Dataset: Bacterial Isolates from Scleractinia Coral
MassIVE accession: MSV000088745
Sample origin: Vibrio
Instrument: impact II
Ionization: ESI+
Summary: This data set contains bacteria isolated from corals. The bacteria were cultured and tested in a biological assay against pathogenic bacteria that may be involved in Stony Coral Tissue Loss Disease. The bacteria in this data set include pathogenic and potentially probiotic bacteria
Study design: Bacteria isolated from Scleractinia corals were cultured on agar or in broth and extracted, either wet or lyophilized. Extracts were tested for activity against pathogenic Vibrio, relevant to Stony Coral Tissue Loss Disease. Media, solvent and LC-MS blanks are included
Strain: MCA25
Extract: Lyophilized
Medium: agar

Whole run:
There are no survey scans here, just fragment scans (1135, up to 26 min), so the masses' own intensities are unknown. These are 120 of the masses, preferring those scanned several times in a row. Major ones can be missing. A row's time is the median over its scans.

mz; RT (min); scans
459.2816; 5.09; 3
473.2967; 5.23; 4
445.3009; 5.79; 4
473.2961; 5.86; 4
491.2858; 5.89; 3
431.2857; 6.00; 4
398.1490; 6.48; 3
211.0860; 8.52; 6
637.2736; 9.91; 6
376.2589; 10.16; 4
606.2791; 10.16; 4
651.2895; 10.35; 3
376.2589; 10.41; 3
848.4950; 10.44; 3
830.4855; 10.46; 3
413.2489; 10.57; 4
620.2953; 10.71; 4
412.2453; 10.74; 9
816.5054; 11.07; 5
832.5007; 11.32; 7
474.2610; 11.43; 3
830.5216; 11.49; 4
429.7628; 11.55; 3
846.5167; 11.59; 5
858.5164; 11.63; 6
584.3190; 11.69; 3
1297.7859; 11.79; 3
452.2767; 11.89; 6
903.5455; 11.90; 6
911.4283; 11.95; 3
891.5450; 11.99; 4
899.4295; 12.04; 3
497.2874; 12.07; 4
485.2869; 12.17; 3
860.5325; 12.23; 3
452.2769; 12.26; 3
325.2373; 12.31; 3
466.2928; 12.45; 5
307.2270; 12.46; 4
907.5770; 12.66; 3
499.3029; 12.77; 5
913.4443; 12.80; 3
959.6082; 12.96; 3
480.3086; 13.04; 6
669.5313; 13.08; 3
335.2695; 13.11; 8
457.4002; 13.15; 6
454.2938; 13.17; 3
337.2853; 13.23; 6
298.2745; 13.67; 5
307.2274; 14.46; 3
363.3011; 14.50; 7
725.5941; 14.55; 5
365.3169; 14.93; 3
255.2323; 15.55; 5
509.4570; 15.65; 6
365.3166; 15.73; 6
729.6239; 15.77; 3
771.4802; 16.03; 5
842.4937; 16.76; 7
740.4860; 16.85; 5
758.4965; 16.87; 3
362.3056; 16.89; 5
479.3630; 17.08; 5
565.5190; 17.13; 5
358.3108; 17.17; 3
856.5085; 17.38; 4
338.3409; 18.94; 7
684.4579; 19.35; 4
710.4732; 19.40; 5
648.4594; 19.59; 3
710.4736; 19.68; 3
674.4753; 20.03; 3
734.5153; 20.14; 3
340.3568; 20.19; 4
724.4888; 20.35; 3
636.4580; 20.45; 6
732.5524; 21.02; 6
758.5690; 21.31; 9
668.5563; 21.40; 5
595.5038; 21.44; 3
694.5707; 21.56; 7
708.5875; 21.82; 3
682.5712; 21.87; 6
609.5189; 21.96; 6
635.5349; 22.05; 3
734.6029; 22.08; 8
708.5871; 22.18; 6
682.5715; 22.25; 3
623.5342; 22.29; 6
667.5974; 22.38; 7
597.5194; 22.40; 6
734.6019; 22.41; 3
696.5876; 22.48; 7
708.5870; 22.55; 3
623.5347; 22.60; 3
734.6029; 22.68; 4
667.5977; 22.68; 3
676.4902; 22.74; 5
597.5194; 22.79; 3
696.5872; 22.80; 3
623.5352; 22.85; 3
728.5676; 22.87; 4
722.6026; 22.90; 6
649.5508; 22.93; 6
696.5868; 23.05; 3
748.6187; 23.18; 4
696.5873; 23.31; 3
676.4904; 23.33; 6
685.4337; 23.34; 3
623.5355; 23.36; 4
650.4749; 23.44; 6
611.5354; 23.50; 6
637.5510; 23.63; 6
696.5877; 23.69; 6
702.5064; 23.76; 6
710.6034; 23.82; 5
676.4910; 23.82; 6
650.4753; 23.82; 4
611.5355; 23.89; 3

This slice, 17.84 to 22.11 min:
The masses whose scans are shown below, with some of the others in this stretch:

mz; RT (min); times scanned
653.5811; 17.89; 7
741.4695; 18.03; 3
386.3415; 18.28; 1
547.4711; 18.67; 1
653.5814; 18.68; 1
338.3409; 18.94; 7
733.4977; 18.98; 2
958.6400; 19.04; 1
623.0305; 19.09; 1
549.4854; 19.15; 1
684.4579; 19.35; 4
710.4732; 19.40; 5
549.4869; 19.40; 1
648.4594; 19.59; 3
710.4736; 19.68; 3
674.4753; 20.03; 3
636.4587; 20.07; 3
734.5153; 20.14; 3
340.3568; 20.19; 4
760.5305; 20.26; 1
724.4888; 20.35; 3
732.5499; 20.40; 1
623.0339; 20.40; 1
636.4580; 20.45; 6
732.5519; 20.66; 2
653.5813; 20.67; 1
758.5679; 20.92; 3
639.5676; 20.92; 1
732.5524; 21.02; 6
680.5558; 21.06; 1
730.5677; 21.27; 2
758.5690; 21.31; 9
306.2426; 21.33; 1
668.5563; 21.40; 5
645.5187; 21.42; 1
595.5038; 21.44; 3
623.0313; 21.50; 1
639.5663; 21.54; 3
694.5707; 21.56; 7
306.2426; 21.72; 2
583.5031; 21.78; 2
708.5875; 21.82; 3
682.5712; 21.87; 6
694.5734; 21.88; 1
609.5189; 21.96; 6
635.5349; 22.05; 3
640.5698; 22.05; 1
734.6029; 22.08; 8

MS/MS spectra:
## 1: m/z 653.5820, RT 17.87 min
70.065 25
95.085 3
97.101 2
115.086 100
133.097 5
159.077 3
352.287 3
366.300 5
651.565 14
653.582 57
Likely formula C39H76N2O5 ([M+H]+, ion C39H77N2O5+). Confidence 0.99. Likely class: Carboxylic acids and derivatives.
Ranked candidates for C39H76N2O5 [M+H]+: CCCCCCCCCCCCCCCCC(=O)OC(CCCCCCCCCCCCCC)CC(=O)NC(CCCN)C(=O)O, p=0.15; CC(C)CCCCCCCCCCCCCC(=O)OC(CCCCCCCCCCCC(C)C)CC(=O)NC(CCCN)C(=O)O (in silico), p=0.06; CCCCCCCCCCCCCCCCC(=O)OC(CCCCCCCC)CCCCCCCC(=O)NC(CCCN)C(=O)O, p=0.03; none of these, p=0.76
Annotated peaks: m/z 653.582 precursor; m/z 366.300 C22H40NO3+; m/z 133.097 C5H13N2O2+; m/z 115.086 C5H11N2O+; m/z 70.065 C4H8N+

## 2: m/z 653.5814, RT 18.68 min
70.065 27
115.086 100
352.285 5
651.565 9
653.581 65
Likely formula C39H76N2O5 ([M+H]+, ion C39H77N2O5+). Confidence 0.98. Likely class: Carboxylic acids and derivatives.
Ranked candidates for C39H76N2O5 [M+H]+: CCCCCCCCCCCCCCCCC(=O)OC(CCCCCCCCCCCCCC)CC(=O)NC(CCCN)C(=O)O, p=0.15; CC(C)CCCCCCCCCCCCCC(=O)OC(CCCCCCCCCCCC(C)C)CC(=O)NC(CCCN)C(=O)O (in silico), p=0.06; CCCCCCCCCCCCCCCCC(=O)OC(CCCCCCCC)CCCCCCCC(=O)NC(CCCN)C(=O)O, p=0.03; none of these, p=0.76
Annotated peaks: m/z 653.581 precursor; m/z 352.285 C21H38NO3+; m/z 115.086 C5H11N2O+; m/z 70.065 C4H8N+

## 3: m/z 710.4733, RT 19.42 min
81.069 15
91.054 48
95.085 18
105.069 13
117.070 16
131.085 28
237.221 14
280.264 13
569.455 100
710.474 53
PE 34:5, C39H68NO8P, [M+H]+; phosphatidylethanolamine by its class-specific fragments.
Annotated peaks: m/z 710.474 precursor; m/z 569.455 C37H61O4+; m/z 280.264 C18H34NO+; m/z 237.221 C16H29O+; m/z 131.085 C10H11+; m/z 117.070 C9H9+; m/z 105.069 C8H9+; m/z 95.085 C7H11+; m/z 91.054 C7H7+; m/z 81.069 C6H9+

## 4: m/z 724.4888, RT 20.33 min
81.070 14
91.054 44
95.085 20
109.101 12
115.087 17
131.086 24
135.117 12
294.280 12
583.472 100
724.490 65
phosphatidylethanolamine; PE 35:5; C40H70NO8P; [M+H]+.
Annotated peaks: m/z 724.490 precursor; m/z 583.472 C38H63O4+; m/z 294.280 C19H36NO+; m/z 135.117 C10H15+; m/z 131.086 C10H11+; m/z 109.101 C8H13+; m/z 95.085 C7H11+; m/z 91.054 C7H7+; m/z 81.070 C6H9+

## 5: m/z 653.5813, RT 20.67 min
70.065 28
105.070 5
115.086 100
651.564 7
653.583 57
Likely formula C39H76N2O5 ([M+H]+, ion C39H77N2O5+). Confidence 0.72. Likely class: Carboxylic acids and derivatives.
Ranked candidates for C39H76N2O5 [M+H]+: 5-amino-2-(7-tetracosanoyloxydecanoylamino)pentanoic acid, CCCCCCCCCCCCCCCCCCCCCCCC(=O)OC(CCC)CCCCCC(=O)NC(CCCN)C(=O)O, p=0.07; 5-amino-2-(9-dodecanoyloxydocosanoylamino)pentanoic acid, CCCCCCCCCCCCCC(CCCCCCCC(=O)NC(CCCN)C(=O)O)OC(=O)CCCCCCCCCCC, p=0.04; 5-amino-2-(9-decanoyloxytetracosanoylamino)pentanoic acid, CCCCCCCCCCCCCCCC(CCCCCCCC(=O)NC(CCCN)C(=O)O)OC(=O)CCCCCCCCC, p=0.04; 5-amino-2-(9-undecanoyloxytricosanoylamino)pentanoic acid, CCCCCCCCCCCCCCC(CCCCCCCC(=O)NC(CCCN)C(=O)O)OC(=O)CCCCCCCCCC, p=0.04; none of these, p=0.81
Annotated peaks: m/z 653.583 precursor; m/z 115.086 C5H11N2O+; m/z 105.070 C8H9+; m/z 70.065 C4H8N+

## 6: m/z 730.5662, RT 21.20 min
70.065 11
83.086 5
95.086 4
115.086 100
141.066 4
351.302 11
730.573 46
Low-mass fragments fit 115.086 C5H11N2O+, 83.086 C6H11+, 70.065 C4H8N+.

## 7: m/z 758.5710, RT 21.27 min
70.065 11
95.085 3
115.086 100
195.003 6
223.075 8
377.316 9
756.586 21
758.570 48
Low-mass fragments fit 115.086 C5H11N2O+, 70.065 C4H8N+.

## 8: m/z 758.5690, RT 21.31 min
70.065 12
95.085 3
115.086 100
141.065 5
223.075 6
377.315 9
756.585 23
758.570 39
Low-mass fragments fit 115.086 C5H11N2O+, 70.065 C4H8N+.

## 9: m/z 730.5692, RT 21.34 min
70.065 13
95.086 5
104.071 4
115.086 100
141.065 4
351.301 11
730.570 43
Low-mass fragments fit 115.086 C5H11N2O+, 70.065 C4H8N+.

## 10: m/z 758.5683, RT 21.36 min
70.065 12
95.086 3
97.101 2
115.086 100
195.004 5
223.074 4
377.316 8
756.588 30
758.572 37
Low-mass fragments fit 115.086 C5H11N2O+, 70.065 C4H8N+.

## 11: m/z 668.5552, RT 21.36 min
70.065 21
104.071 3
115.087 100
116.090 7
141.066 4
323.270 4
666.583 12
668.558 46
Low-mass fragments fit 115.087 C5H11N2O+, 70.065 C4H8N+. Possible markers: 70.065 (proline immonium).

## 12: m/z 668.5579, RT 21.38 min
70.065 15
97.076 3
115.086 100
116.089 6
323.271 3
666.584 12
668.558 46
Low-mass fragments fit 115.086 C5H11N2O+, 70.065 C4H8N+.

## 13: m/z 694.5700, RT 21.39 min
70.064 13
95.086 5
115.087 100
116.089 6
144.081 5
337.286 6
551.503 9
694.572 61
Low-mass fragments fit 115.087 C5H11N2O+, 95.086 C7H11+, 70.064 C4H8N+.

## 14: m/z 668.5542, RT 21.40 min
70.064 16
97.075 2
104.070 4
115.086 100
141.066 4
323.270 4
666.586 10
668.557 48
Low-mass fragments fit 115.086 C5H11N2O+, 70.064 C4H8N+. Possible markers: 70.064 (proline immonium).

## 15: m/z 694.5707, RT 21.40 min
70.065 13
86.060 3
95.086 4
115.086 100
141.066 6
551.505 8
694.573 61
Low-mass fragments fit 115.086 C5H11N2O+, 70.065 C4H8N+.

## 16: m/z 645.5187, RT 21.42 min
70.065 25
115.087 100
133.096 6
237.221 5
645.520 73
[M+H]+ of C39H68N2O5; a weak lead is CCC=CCC=CCC=CCC=CCCCCC(=O)OC(CCCCCCCC)CCCCCCC(=O)NC(CCCN)C(=O)O or something close to it. Confidence 0.56. Likely class: Carboxylic acids and derivatives.
Annotated peaks: m/z 645.520 precursor; m/z 237.221 C16H29O+; m/z 133.096 C5H13N2O2+; m/z 115.087 C5H11N2O+; m/z 70.065 C4H8N+

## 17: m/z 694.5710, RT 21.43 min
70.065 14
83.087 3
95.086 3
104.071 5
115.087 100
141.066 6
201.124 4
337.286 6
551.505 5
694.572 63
Low-mass fragments fit 115.087 C5H11N2O+, 70.065 C4H8N+.

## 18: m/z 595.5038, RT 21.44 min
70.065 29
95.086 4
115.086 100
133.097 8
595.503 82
Composition C35H67N2O5+; not identified further. Confidence 0.99. Likely class: Carboxylic acids and derivatives.
Annotated peaks: m/z 595.503 precursor; m/z 133.097 C5H13N2O2+; m/z 115.086 C5H11N2O+; m/z 95.086 C7H11+; m/z 70.065 C4H8N+

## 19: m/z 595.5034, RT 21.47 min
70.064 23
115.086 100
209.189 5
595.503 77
Likely formula C35H66N2O5 ([M+H]+, ion C35H67N2O5+). Confidence 0.81.
Ranked candidates for C35H66N2O5 [M+H]+: CCCCCCCCC=CCCCCCCCCCC(=O)OC(CCC)CCCCCC(=O)NC(CCCN)C(=O)O, p=0.14; CCCCCC=CCCCCCCCC(=O)OC(CCCCCCC)CCCCCCC(=O)NC(CCCN)C(=O)O, p=0.08; CCCCCCC=CCCCCCCCC(=O)OC(CCCCCC)CCCCCCC(=O)NC(CCCN)C(=O)O, p=0.07; CCCCC=CCCCCCCCC(=O)OC(CCCCCCCC)CCCCCCC(=O)NC(CCCN)C(=O)O, p=0.07; CCCC=CCCCCCCCC(=O)OC(CCCCCCCC)CCCCCCCC(=O)NC(CCCN)C(=O)O, p=0.07; none of these, p=0.57
Annotated peaks: m/z 595.503 precursor; m/z 209.189 C14H25O+; m/z 115.086 C5H11N2O+; m/z 70.064 C4H8N+

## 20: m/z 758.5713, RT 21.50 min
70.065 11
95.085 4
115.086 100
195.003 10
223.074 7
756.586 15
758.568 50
Low-mass fragments fit 115.086 C5H11N2O+, 70.065 C4H8N+.

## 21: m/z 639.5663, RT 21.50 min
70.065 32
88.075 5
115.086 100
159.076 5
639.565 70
Likely formula C38H74N2O5 ([M+H]+, ion C38H75N2O5+). Confidence 0.97. Likely class: Carboxylic acids and derivatives.
Ranked candidates for C38H74N2O5 [M+H]+: CCCCCCCCCCCCCCCC(=O)OC(CCCCCCCCCCCCCC)CC(=O)NC(CCCN)C(=O)O, p=0.13; 5-amino-2-(7-icosanoyloxytridecanoylamino)pentanoic acid, CCCCCCCCCCCCCCCCCCCC(=O)OC(CCCCCC)CCCCCC(=O)NC(CCCN)C(=O)O, p=0.05; CCCCCCCCCCCCCC(=O)OC(CCCCCCCCCC)CCCCCCCC(=O)NC(CCCN)C(=O)O, p=0.04; none of these, p=0.78
Annotated peaks: m/z 639.565 precursor; m/z 159.076 C6H11N2O3+; m/z 115.086 C5H11N2O+; m/z 88.075 C4H10NO+; m/z 70.065 C4H8N+

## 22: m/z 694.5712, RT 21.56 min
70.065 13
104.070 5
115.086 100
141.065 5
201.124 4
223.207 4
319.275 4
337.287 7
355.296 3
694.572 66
Low-mass fragments fit 115.086 C5H11N2O+, 70.065 C4H8N+.

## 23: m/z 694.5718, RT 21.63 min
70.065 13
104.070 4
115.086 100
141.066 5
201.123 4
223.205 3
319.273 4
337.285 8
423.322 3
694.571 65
Low-mass fragments fit 115.086 C5H11N2O+, 70.065 C4H8N+.

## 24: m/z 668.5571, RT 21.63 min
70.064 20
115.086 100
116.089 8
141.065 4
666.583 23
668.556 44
Low-mass fragments fit 115.086 C5H11N2O+, 70.064 C4H8N+. Possible markers: 70.064 (proline immonium).

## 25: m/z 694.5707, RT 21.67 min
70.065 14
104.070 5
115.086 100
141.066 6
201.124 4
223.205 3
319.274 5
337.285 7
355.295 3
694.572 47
Low-mass fragments fit 115.086 C5H11N2O+, 70.065 C4H8N+.

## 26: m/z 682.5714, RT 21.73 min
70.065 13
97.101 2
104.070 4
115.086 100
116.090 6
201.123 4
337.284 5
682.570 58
Low-mass fragments fit 115.086 C5H11N2O+, 70.065 C4H8N+.

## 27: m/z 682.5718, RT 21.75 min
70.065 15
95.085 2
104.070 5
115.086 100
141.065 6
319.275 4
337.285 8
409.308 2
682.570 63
Low-mass fragments fit 115.086 C5H11N2O+, 70.065 C4H8N+.

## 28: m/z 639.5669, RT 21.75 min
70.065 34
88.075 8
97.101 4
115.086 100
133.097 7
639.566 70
Likely formula C38H74N2O5 ([M+H]+, ion C38H75N2O5+). Confidence 0.97. Likely class: Carboxylic acids and derivatives.
Ranked candidates for C38H74N2O5 [M+H]+: CCCCCCCCCCCCCCCC(=O)OC(CCCCCCCCCCCCCC)CC(=O)NC(CCCN)C(=O)O, p=0.13; 5-amino-2-(7-icosanoyloxytridecanoylamino)pentanoic acid, CCCCCCCCCCCCCCCCCCCC(=O)OC(CCCCCC)CCCCCC(=O)NC(CCCN)C(=O)O, p=0.05; CCCCCCCCCCCCCC(=O)OC(CCCCCCCCCC)CCCCCCCC(=O)NC(CCCN)C(=O)O, p=0.04; none of these, p=0.78
Annotated peaks: m/z 639.566 precursor; m/z 133.097 C5H13N2O2+; m/z 115.086 C5H11N2O+; m/z 97.101 C7H13+; m/z 88.075 C4H10NO+; m/z 70.065 C4H8N+

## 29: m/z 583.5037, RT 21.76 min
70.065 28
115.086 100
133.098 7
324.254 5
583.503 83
[M+H]+ of C34H66N2O5; a weak lead is CCCCCCCCCCCCCCC(=O)OC(CCCCCC)CCCCCCC(=O)NC(CCCN)C(=O)O or something close to it. Confidence 0.53. Likely class: Carboxylic acids and derivatives.
Ranked candidates for C34H66N2O5 [M+H]+: CCCCCCCCCCCCCCC(=O)OC(CCCCCC)CCCCCCC(=O)NC(CCCN)C(=O)O, p=0.15; CCCCCCCCCCCC(CC(=O)NC(CCCN)C(=O)O)OC(=O)CCCCCCCCCCCC(C)C (in silico), p=0.05; none of these, p=0.80
Annotated peaks: m/z 583.503 precursor; m/z 324.254 C19H34NO3+; m/z 133.098 C5H13N2O2+; m/z 115.086 C5H11N2O+; m/z 70.065 C4H8N+

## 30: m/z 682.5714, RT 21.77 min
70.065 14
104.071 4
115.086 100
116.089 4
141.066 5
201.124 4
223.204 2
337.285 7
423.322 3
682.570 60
Low-mass fragments fit 115.086 C5H11N2O+, 70.065 C4H8N+.

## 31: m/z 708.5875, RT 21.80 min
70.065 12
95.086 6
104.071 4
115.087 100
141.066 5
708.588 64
Low-mass fragments fit 115.087 C5H11N2O+, 95.086 C7H11+, 70.065 C4H8N+. Tentative formulas, best first: C41H78N3O6+ 0.09.

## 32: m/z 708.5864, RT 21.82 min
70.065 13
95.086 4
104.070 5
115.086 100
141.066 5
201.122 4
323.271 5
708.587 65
Low-mass fragments fit 115.086 C5H11N2O+, 104.070 C4H10NO2+, 70.065 C4H8N+. Tentative formulas, best first: C41H78N3O6+ 0.09.

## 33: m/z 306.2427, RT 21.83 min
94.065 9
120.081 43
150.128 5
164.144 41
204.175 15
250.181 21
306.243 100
Composition C19H32NO2+; not identified further. Confidence 0.99.
Annotated peaks: m/z 306.243 precursor; m/z 250.181 C15H24NO2+ (C4H8 lost); m/z 204.175 C14H22N+; m/z 164.144 C11H18N+; m/z 150.128 C10H16N+; m/z 120.081 C8H10N+; m/z 94.065 C6H8N+

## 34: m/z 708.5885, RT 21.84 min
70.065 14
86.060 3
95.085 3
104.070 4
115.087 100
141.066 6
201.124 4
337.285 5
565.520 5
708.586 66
Low-mass fragments fit 115.087 C5H11N2O+, 70.065 C4H8N+. Tentative formulas, best first: C41H78N3O6+ 0.10.

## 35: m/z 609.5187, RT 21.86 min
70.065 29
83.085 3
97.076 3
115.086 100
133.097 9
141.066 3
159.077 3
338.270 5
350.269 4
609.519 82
Likely formula C36H68N2O5 ([M+H]+, ion C36H69N2O5+). Confidence 0.97. Likely class: Carboxylic acids and derivatives.
Ranked candidates for C36H68N2O5 [M+H]+: CCCCCCC=CCCCCCCCC(=O)OC(CCCCCCC)CCCCCCC(=O)NC(CCCN)C(=O)O, p=0.15; CCCCCC=CCCCCCCCC(=O)OC(CCCCCCCC)CCCCCCC(=O)NC(CCCN)C(=O)O, p=0.04; CCCCCCC=CCCCCCCCC(=O)OC(CCCCCCCCCCCC)CC(=O)NC(CCCN)C(=O)O (in silico), p=0.04; CCCCCCC=CCCCCCCCC(=O)OC(CCCCCCCC)CCCCCC(=O)NC(CCCN)C(=O)O (in silico), p=0.03; none of these, p=0.74
Annotated peaks: m/z 609.519 precursor; m/z 338.270 C20H36NO3+; m/z 133.097 C5H13N2O2+; m/z 115.086 C5H11N2O+; m/z 70.065 C4H8N+

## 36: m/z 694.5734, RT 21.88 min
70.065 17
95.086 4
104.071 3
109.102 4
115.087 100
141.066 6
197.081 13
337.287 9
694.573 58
Low-mass fragments fit 115.087 C5H11N2O+, 70.065 C4H8N+. Possible markers: 70.065 (proline immonium).

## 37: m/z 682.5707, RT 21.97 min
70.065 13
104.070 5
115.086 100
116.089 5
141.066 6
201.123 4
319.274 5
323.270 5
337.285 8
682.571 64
Low-mass fragments fit 115.086 C5H11N2O+, 70.065 C4H8N+.

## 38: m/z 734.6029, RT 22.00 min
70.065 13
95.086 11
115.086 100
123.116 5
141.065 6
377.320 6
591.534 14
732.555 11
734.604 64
Low-mass fragments fit 123.116 C9H15+, 115.086 C5H11N2O+, 95.086 C7H11+, 70.065 C4H8N+.

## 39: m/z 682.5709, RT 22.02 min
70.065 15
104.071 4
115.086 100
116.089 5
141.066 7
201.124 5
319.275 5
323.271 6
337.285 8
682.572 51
Low-mass fragments fit 115.086 C5H11N2O+, 70.065 C4H8N+. Possible markers: 70.065 (proline immonium).

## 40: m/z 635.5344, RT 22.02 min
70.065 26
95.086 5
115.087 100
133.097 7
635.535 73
Best ion formula, uncertain: C38H71N2O5+. Confidence 0.69.
Ranked candidates for C38H70N2O5 [M+H]+: CCCCCC=CCC=CCCCCCCCCCCCC(=O)OC(CCCC)CCCCCC(=O)NC(CCCN)C(=O)O, p=0.06; CCCCCCC=CCC=CCCCCCCCC(=O)OC(CCCCCC)CCCCCCC(=O)NC(CCCN)C(=O)O, p=0.04; CCCCCC=CCC=CCCCCCCCCCC(=O)OC(CCCCCC)CCCCCC(=O)NC(CCCN)C(=O)O, p=0.04; CCCCCCC=CCC=CCCCCCCCCCC(=O)OC(CCCCC)CCCCCC(=O)NC(CCCN)C(=O)O, p=0.04; none of these, p=0.82
Annotated peaks: m/z 635.535 precursor; m/z 133.097 C5H13N2O2+; m/z 115.087 C5H11N2O+; m/z 95.086 C7H11+; m/z 70.065 C4H8N+

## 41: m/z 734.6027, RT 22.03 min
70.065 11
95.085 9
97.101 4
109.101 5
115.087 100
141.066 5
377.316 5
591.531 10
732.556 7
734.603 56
Low-mass fragments fit 115.087 C5H11N2O+, 95.085 C7H11+, 70.065 C4H8N+.

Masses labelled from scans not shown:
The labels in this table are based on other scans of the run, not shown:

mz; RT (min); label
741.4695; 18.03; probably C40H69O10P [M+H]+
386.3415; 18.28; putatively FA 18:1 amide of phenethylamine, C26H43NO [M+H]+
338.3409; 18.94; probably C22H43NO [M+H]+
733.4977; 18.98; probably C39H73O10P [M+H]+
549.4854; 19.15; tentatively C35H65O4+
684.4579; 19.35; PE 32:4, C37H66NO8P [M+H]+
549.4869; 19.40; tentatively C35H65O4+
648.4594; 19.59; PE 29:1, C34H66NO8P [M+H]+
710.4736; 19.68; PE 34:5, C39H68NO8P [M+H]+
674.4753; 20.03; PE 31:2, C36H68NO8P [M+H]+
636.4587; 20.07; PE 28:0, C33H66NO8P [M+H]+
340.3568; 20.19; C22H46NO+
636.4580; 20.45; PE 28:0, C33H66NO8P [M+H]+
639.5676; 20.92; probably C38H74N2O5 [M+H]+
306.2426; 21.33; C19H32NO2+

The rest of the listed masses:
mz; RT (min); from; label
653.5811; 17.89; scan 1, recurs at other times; probably C39H76N2O5 [M+H]+ (perhaps background, or a peak's tail)
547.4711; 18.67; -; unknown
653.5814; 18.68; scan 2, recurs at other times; probably C39H76N2O5 [M+H]+ (perhaps background, or a peak's tail)
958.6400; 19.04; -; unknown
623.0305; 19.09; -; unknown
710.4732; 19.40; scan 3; PE 34:5, C39H68NO8P [M+H]+
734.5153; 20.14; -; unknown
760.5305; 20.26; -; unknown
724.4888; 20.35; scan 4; PE 35:5, C40H70NO8P [M+H]+
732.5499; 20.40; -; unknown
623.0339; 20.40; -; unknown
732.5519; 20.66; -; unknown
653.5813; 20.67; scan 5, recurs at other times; probably C39H76N2O5 [M+H]+ (perhaps background, or a peak's tail)
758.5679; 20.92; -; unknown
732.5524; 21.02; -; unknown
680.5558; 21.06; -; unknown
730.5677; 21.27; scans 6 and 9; unknown
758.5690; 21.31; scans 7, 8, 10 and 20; unknown
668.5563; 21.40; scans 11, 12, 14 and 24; unknown
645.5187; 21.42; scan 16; tentatively CCC=CCC=CCC=CCC=CCCCCC(=O)OC(CCCCCCCC)CCCCCCC(=O)NC(CCCN)C(=O)O or an isomer, C39H68N2O5 [M+H]+
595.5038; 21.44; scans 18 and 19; probably C35H66N2O5 [M+H]+
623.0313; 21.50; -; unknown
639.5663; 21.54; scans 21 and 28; probably C38H74N2O5 [M+H]+
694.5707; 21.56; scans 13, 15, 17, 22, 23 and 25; unknown
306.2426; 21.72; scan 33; C19H32NO2+
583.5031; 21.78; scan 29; tentatively CCCCCCCCCCCCCCC(=O)OC(CCCCCC)CCCCCCC(=O)NC(CCCN)C(=O)O or an isomer, C34H66N2O5 [M+H]+
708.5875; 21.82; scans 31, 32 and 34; unknown
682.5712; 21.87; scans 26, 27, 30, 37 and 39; unknown
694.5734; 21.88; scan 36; unknown
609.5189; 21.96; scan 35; probably C36H68N2O5 [M+H]+
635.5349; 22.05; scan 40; tentatively C38H71N2O5+
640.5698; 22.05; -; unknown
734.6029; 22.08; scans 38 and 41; unknown